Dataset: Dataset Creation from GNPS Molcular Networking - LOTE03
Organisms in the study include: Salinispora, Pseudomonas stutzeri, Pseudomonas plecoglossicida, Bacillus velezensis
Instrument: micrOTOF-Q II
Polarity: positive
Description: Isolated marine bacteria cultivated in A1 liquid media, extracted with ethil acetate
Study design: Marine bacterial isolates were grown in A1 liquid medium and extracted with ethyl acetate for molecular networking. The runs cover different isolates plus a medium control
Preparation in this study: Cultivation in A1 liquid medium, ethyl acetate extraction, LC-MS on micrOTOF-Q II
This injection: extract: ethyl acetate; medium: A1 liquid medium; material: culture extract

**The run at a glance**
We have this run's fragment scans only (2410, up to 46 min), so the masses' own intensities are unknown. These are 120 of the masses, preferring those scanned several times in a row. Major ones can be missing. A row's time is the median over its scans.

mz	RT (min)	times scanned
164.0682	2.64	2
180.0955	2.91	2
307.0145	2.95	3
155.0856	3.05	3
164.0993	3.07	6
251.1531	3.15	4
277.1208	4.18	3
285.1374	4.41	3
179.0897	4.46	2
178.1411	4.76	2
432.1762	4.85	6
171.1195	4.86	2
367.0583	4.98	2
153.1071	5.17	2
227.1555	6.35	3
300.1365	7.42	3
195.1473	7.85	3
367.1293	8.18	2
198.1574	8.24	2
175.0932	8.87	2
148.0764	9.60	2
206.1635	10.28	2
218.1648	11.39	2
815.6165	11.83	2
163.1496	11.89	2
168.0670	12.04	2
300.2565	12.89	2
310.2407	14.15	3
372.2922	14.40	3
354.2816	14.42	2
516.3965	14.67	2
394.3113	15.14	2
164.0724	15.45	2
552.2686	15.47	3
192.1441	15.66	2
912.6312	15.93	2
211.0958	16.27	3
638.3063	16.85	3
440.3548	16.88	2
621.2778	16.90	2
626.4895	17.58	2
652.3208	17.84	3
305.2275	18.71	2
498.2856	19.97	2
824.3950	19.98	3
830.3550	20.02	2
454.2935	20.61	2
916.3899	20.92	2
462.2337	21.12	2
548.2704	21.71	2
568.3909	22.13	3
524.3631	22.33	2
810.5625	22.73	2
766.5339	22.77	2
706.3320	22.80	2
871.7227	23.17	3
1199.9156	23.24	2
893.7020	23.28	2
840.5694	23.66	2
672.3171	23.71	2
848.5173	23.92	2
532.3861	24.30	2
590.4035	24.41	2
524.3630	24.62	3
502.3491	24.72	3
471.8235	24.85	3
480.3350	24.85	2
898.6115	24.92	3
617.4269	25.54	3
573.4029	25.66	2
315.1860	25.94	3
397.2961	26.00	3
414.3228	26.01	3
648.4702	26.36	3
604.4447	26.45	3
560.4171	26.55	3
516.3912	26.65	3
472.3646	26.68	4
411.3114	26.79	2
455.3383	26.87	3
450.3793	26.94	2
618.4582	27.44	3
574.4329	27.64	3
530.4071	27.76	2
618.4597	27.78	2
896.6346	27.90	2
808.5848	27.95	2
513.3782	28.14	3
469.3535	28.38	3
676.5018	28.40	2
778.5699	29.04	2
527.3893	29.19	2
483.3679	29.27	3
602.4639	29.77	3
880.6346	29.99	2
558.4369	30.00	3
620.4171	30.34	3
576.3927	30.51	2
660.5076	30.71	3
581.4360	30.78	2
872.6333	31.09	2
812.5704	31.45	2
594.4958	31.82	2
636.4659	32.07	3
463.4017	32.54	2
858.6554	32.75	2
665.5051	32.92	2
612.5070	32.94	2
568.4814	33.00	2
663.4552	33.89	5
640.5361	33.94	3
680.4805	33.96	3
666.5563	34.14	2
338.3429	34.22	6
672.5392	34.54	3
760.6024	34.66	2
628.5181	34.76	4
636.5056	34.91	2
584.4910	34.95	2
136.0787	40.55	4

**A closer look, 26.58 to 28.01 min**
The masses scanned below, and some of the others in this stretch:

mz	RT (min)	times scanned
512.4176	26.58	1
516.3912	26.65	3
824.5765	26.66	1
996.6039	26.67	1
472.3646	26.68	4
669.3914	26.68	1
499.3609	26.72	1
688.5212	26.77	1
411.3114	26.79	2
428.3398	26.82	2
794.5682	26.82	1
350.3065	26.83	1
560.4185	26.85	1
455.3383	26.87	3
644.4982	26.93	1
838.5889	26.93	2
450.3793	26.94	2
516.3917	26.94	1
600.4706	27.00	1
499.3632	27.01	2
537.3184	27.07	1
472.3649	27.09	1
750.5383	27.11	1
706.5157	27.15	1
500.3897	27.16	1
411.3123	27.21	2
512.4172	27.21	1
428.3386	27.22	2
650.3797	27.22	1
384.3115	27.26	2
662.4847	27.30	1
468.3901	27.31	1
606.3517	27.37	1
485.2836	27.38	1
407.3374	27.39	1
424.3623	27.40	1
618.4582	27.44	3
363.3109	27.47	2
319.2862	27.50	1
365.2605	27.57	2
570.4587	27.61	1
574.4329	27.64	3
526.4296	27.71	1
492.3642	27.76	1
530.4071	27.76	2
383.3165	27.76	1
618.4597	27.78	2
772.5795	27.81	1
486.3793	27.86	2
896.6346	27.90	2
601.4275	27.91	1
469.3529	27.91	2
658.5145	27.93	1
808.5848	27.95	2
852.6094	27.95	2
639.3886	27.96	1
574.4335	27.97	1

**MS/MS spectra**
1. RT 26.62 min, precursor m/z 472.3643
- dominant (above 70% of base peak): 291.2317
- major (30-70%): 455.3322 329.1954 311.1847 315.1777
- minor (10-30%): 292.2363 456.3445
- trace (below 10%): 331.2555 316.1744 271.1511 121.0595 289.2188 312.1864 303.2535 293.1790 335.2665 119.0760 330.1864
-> C26H50NO6+; most likely C26H46O6 as [M+NH4]+. No structure assigned. Some main peaks are unassigned, so the spectrum may be mixed.

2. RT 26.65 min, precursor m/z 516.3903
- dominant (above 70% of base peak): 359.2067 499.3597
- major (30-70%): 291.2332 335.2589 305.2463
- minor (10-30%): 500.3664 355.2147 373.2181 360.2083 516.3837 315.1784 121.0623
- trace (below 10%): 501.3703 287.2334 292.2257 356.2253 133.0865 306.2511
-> C28H54NO7+; most likely C28H50O7 as [M+NH4]+. No structure assigned. (p = 0.81).
Structure candidates for C28H50O7 [M+NH4]+, most likely first:
CCCCCCCCCCc1ccc(OCCOCCOCCOCCOCCOCCO)cc1 0.18
not listed 0.82
Peaks:
m/z 315.1784 C16H27O6+
m/z 359.2067 C18H31O7+ loss of C10H23N
m/z 373.2181 C19H33O7+ loss of C9H21N
m/z 499.3597 C28H51O7+ loss of NH3

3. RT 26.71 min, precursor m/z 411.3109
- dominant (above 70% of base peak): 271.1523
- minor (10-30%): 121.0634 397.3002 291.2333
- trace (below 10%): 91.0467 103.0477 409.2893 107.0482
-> Best ion formula, uncertain: C24H43O5+. Another ion of the same compound would help confirm this. (p = 0.71).
Peaks:
m/z 121.0634 C8H9O+
m/z 271.1523 C14H23O5+ loss of C10H20
m/z 291.2333 C19H31O2+ loss of C5H12O3

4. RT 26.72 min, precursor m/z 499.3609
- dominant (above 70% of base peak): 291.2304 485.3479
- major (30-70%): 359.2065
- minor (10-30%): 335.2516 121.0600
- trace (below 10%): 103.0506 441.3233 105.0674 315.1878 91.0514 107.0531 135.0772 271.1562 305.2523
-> Appears at about the same time as scan 2, and together they fit one molecule, C28H50O7, as [M+NH4]+ there and [M+H]+ here. The ion is then C28H51O7+.
Peaks:
m/z 271.1562 C14H23O5+
m/z 291.2304 C19H31O2+
m/z 359.2065 C18H31O7+ loss of C10H20
m/z 441.3233 C25H45O6+ loss of C3H6O
m/z 485.3479 C27H49O7+ loss of CH2

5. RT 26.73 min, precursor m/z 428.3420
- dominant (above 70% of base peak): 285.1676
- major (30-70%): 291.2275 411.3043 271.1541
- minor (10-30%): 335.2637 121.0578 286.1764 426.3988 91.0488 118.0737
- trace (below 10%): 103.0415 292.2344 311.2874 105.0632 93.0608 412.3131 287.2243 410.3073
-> Best ion formula, uncertain: C24H46NO5+. A better scan would help confirm this. (p = 0.76).
Peaks:
m/z 271.1541 C14H23O5+ loss of C10H23N
m/z 285.1676 C15H25O5+ loss of C9H21N
m/z 287.2243 C16H31O4+ loss of C8H15NO

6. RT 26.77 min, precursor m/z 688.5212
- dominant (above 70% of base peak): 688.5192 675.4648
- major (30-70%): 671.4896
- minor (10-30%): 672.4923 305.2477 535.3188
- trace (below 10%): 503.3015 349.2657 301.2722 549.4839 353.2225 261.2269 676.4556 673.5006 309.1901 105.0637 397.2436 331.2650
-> Best ion formula, uncertain: C34H74NO12+. A better scan would help confirm this.

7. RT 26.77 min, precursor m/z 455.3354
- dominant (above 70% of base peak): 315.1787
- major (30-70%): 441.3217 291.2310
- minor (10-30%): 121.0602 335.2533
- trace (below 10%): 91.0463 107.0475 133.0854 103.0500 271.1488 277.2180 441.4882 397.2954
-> Best ion formula, uncertain: C26H47O6+. Another ion of the same compound would help confirm this. (p = 0.51).
Peaks:
m/z 107.0475 C7H7O+
m/z 277.2180 C18H29O2+ loss of C8H18O4
m/z 291.2310 C19H31O2+ loss of C7H16O4
m/z 315.1787 C16H27O6+ loss of C10H20
m/z 397.2954 C23H41O5+ loss of C3H6O
m/z 441.3217 C25H45O6+ loss of CH2

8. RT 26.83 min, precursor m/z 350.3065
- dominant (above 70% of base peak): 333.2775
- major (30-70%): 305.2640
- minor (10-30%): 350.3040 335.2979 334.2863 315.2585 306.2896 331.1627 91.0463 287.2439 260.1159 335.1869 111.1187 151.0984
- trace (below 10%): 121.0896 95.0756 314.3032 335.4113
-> Best ion formula, uncertain: C22H40NO2+. (p = 0.84).
Peaks:
m/z 111.1187 C8H15+
m/z 333.2775 C22H37O2+ loss of NH3
m/z 350.3040 C22H40NO2+ (precursor)

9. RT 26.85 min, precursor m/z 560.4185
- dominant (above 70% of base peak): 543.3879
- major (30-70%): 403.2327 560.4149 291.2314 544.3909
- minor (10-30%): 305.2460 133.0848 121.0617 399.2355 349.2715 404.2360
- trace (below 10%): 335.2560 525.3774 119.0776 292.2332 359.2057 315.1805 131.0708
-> C30H58NO8+; most likely C30H54O8 as [M+NH4]+. No structure assigned. (p = 0.93).
Peaks:
m/z 131.0708 C6H11O3+
m/z 291.2314 C19H31O2+
m/z 305.2460 C20H33O2+
m/z 315.1805 C16H27O6+
m/z 359.2057 C18H31O7+
m/z 403.2327 C20H35O8+ loss of C10H23N
m/z 525.3774 C30H53O7+ loss of H2O + NH3
m/z 543.3879 C30H55O8+ loss of NH3
m/z 560.4149 C30H58NO8+ (precursor)

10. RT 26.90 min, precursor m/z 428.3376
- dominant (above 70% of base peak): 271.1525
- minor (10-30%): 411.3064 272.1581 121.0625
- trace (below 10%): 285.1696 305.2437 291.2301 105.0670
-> Best ion formula, uncertain: C24H46NO5+. A better scan would help confirm this. (p = 0.72).
Peaks:
m/z 271.1525 C14H23O5+ loss of C10H23N
m/z 285.1696 C15H25O5+ loss of C9H21N
m/z 411.3064 C24H43O5+ loss of NH3

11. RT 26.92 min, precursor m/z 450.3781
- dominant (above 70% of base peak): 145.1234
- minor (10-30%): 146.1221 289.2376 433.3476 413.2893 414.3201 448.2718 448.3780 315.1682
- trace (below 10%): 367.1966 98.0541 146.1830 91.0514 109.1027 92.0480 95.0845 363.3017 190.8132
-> Losses from the precursor: NH3 to 433.3476. Fragments with one fitting formula: 109.1027 C8H13+. Candidate ion formulas, none certain: C24H52NO6+ 0.10.

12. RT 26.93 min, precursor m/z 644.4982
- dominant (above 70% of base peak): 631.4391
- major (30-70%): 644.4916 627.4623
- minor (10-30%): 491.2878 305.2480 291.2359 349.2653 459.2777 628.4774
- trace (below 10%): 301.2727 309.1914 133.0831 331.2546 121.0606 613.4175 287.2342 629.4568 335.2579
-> Best ion formula, uncertain: C32H70NO11+. A better scan would help confirm this. Some main peaks are unassigned, so the spectrum may be mixed.

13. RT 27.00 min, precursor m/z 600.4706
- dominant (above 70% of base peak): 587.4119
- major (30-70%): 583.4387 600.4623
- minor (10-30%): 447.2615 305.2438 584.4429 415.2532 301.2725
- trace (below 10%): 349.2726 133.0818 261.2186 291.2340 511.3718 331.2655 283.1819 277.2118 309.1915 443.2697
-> Best ion formula, uncertain: C30H66NO10+. A better scan would help confirm this. Some main peaks are unassigned, so the spectrum may be mixed.

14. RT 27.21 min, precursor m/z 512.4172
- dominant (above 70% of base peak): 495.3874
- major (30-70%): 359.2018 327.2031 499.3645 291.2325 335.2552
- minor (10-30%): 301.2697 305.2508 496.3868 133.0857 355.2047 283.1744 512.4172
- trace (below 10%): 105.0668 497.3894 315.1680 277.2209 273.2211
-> Composition C26H58NO8+; not identified further. A better scan would help confirm this.

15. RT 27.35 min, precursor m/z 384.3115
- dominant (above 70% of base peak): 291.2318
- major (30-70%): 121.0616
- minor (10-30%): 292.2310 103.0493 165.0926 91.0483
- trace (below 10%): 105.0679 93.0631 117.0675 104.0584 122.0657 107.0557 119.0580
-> C22H42NO4+; most likely C22H38O4 as [M+NH4]+. No structure assigned. (p = 0.94).
Structure candidates for C22H38O4 [M+NH4]+, most likely first:
1-[2-[2-(2-methoxyethoxy)ethoxy]ethoxy]-4-nonylbenzene, CCCCCCCCCc1ccc(OCCOCCOCCOC)cc1 0.46
not listed 0.54
Peaks:
m/z 165.0926 C10H13O2+
m/z 291.2318 C19H31O2+

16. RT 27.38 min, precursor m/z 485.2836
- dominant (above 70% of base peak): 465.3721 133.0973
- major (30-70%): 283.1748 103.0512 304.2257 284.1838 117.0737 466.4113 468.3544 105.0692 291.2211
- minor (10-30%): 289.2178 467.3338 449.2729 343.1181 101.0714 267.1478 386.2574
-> Fragments with one fitting formula: 101.0714 C4H9N2O+.

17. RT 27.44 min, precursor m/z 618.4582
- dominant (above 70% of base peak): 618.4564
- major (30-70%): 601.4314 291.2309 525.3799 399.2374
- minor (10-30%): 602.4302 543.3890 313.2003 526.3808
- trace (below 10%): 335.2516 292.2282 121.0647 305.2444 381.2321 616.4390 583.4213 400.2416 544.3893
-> Best ion formula, uncertain: C33H64NO9+. (p = 0.82).
Peaks:
m/z 121.0647 C8H9O+
m/z 291.2309 C19H31O2+
m/z 292.2282 C18H30NO2+
m/z 305.2444 C20H33O2+
m/z 313.2003 C17H29O5+
m/z 525.3799 C30H53O7+
m/z 543.3890 C30H55O8+ loss of C3H9NO
m/z 544.3893 C29H54NO8+ loss of C4H10O
m/z 583.4213 C33H59O8+ loss of H2O + NH3
m/z 601.4314 C33H61O9+ loss of NH3
m/z 602.4302 C32H60NO9+ loss of CH4
m/z 618.4564 C33H64NO9+ (precursor)

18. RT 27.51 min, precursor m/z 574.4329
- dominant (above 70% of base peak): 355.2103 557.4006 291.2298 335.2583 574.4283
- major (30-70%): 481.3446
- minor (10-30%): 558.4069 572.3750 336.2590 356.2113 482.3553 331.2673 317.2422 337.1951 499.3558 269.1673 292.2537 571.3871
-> Best ion formula, uncertain: C31H60NO8+. Some main peaks are unassigned, so the spectrum may be mixed.

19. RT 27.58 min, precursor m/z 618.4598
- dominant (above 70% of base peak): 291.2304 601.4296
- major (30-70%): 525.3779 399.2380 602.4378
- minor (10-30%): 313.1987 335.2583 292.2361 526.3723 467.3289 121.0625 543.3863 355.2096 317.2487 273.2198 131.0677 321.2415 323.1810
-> C33H64NO9+; most likely C33H60O9 as [M+NH4]+. No structure assigned. (p = 0.81).
Peaks:
m/z 273.2198 C19H29O+
m/z 291.2304 C19H31O2+
m/z 317.2487 C21H33O2+
m/z 321.2415 C20H33O3+
m/z 335.2583 C21H35O3+
m/z 525.3779 C30H53O7+
m/z 543.3863 C30H55O8+ loss of C3H9NO
m/z 601.4296 C33H61O9+ loss of NH3

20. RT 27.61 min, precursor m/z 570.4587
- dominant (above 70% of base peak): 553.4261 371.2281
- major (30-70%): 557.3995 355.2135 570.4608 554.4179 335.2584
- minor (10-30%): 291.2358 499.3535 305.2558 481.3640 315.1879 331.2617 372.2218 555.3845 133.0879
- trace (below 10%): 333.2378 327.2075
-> Best ion formula, uncertain: C29H64NO9+. A better scan would help confirm this.

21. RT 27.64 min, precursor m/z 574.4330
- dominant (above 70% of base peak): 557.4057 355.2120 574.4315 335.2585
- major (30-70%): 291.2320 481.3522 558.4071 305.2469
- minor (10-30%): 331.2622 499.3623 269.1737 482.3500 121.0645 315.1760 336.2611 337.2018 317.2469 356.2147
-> Best ion formula, uncertain: C31H60NO8+. (p = 0.56).
Peaks:
m/z 121.0645 C8H9O+
m/z 269.1737 C15H25O4+
m/z 291.2320 C19H31O2+
m/z 305.2469 C20H33O2+
m/z 481.3522 C28H49O6+
m/z 499.3623 C28H51O7+ loss of C3H9NO
m/z 557.4057 C31H57O8+ loss of NH3
m/z 574.4315 C31H60NO8+ (precursor)

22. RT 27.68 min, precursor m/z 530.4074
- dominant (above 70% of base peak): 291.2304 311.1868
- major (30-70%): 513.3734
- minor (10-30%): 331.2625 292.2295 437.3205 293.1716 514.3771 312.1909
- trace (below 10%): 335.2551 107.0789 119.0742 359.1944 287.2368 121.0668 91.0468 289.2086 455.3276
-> Best ion formula, uncertain: C29H56NO7+.

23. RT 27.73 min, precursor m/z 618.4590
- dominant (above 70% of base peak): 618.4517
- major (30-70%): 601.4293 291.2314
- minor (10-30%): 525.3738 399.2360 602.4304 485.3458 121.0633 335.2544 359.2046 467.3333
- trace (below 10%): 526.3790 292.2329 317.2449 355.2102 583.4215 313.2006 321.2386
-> Best ion formula, uncertain: C33H64NO9+. (p = 0.82).
Peaks:
m/z 121.0633 C8H9O+
m/z 291.2314 C19H31O2+
m/z 313.2006 C17H29O5+
m/z 317.2449 C21H33O2+
m/z 359.2046 C18H31O7+
m/z 485.3458 C27H49O7+ loss of C6H15NO2
m/z 525.3738 C30H53O7+
m/z 583.4215 C33H59O8+ loss of H2O + NH3
m/z 601.4293 C33H61O9+ loss of NH3
m/z 618.4517 C33H64NO9+ (precursor)

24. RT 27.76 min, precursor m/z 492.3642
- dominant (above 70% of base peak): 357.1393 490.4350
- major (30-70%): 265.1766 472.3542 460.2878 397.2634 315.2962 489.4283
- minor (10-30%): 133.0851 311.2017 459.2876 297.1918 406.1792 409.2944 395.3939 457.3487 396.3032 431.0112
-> Losses from the precursor: HF to 472.3542.

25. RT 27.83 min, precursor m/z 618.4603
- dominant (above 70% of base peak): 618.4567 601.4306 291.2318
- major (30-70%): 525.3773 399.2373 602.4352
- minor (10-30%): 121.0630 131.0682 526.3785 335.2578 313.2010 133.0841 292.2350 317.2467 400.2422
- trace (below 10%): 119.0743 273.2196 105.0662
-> C33H64NO9+; most likely C33H60O9 as [M+NH4]+. No structure assigned. (p = 0.82).
Peaks:
m/z 273.2196 C19H29O+
m/z 291.2318 C19H31O2+
m/z 313.2010 C17H29O5+
m/z 317.2467 C21H33O2+
m/z 335.2578 C21H35O3+
m/z 525.3773 C30H53O7+
m/z 601.4306 C33H61O9+ loss of NH3
m/z 618.4567 C33H64NO9+ (precursor)

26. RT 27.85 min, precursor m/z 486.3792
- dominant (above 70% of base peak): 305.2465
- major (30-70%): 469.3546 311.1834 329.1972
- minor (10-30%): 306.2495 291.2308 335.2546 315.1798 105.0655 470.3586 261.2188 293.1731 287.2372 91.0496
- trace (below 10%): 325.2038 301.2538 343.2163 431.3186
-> Losses from the precursor: NH3 to 469.3546.

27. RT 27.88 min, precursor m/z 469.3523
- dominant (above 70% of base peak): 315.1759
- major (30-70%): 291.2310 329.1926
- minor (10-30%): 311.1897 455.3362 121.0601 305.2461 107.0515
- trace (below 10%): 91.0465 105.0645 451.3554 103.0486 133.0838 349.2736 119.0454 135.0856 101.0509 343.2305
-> Fragments with one fitting formula: 105.0645 C3H9N2O2+, 103.0486 C3H7N2O2+.

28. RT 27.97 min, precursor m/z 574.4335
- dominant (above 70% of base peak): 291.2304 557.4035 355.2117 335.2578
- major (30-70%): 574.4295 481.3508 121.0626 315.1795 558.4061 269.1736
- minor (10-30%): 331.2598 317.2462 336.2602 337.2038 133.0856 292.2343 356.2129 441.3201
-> Best ion formula, uncertain: C31H60NO8+. (p = 0.56).
Peaks:
m/z 269.1736 C15H25O4+
m/z 291.2304 C19H31O2+
m/z 315.1795 C16H27O6+
m/z 441.3201 C25H45O6+ loss of C6H15NO2
m/z 481.3508 C28H49O6+
m/z 557.4035 C31H57O8+ loss of NH3
m/z 574.4295 C31H60NO8+ (precursor)

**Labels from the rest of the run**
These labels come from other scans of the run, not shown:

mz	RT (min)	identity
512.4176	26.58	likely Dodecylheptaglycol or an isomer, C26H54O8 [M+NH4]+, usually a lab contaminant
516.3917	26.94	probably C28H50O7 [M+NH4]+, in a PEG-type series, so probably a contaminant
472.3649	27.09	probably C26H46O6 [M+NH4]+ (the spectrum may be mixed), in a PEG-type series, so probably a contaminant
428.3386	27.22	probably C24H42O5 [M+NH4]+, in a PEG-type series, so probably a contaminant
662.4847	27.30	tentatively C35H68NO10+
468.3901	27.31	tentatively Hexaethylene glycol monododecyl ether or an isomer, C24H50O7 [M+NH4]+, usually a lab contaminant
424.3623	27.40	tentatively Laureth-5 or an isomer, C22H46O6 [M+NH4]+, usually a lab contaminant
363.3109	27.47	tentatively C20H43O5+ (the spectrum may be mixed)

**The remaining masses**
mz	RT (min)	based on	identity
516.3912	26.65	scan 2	probably C28H50O7 [M+NH4]+, in a PEG-type series, so probably a contaminant
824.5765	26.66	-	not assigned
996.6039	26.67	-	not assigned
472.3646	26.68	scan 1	probably C26H46O6 [M+NH4]+ (the spectrum may be mixed), in a PEG-type series, so probably a contaminant
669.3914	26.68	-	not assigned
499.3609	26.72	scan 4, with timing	probably [M+H]+ of the molecule that gives 516.3912 (C28H50O7), in a PEG-type series, so probably a contaminant
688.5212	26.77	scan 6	tentatively C34H74NO12+
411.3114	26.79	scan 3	tentatively C24H43O5+
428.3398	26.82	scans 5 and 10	tentatively C24H46NO5+, in a PEG-type series, so probably a contaminant
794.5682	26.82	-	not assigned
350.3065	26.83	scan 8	tentatively C22H40NO2+
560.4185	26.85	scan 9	probably C30H54O8 [M+NH4]+
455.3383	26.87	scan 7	tentatively C26H47O6+
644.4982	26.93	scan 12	tentatively C32H70NO11+ (the spectrum may be mixed)
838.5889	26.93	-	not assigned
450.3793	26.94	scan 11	not assigned
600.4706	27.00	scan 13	tentatively C30H66NO10+ (the spectrum may be mixed)
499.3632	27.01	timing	probably [M+H]+ of the molecule that gives 516.3917 (C28H50O7), in a PEG-type series, so probably a contaminant
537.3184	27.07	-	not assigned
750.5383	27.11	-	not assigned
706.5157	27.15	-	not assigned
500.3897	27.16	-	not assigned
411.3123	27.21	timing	probably [M+H]+ of the molecule that gives 428.3386 (C24H42O5), in a PEG-type series, so probably a contaminant
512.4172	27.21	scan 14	probably C26H58NO8+
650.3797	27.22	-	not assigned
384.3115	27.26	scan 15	probably C22H38O4 [M+NH4]+, in a PEG-type series, so probably a contaminant
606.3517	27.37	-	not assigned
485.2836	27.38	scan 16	not assigned
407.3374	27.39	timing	probably [M+H]+ of the molecule that gives 424.3623 (tentatively Laureth-5 or an isomer), usually a lab contaminant
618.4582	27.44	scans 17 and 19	probably C33H60O9 [M+NH4]+, in a PEG-type series, so probably a contaminant
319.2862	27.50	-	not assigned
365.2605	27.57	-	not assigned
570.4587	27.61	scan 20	tentatively C29H64NO9+, in a PEG-type series, so probably a contaminant
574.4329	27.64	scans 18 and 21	tentatively C31H60NO8+ (the spectrum may be mixed), in a PEG-type series, so probably a contaminant
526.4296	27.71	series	probably a PEG-type polymer or detergent, in a series with steps of C2H4O
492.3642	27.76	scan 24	not assigned
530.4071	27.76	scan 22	tentatively C29H56NO7+, in a PEG-type series, so probably a contaminant
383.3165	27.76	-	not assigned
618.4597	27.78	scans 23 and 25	probably C33H60O9 [M+NH4]+, in a PEG-type series, so probably a contaminant
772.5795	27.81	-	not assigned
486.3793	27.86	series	probably a PEG-type polymer or detergent, in a series with steps of C2H4O
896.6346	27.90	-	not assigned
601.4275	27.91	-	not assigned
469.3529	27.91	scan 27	not assigned
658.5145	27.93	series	probably a PEG-type polymer or detergent, in a series with steps of C2H4O
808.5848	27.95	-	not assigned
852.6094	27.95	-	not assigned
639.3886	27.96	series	probably a PEG-type polymer or detergent, in a series with steps of C2H4O
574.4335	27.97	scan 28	tentatively C31H60NO8+, in a PEG-type series, so probably a contaminant

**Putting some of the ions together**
- At 26.65 min, 2 masses probably come from one molecule, C28H50O7, in a PEG-type series, so probably a contaminant: 516.3912 [M+NH4]+ and 499.3609 [M+H]+.
- At 26.94 min, 2 masses probably come from one molecule, C28H50O7, in a PEG-type series, so probably a contaminant: 516.3917 [M+NH4]+ and 499.3632 [M+H]+.
- At 27.22 min, 2 masses probably come from one molecule, C24H42O5, in a PEG-type series, so probably a contaminant: 428.3386 [M+NH4]+ and 411.3123 [M+H]+.
- At 27.40 min, 2 masses probably come from one molecule, tentatively Laureth-5 or an isomer (C22H46O6), usually a lab contaminant: 424.3623 [M+NH4]+ and 407.3374 [M+H]+.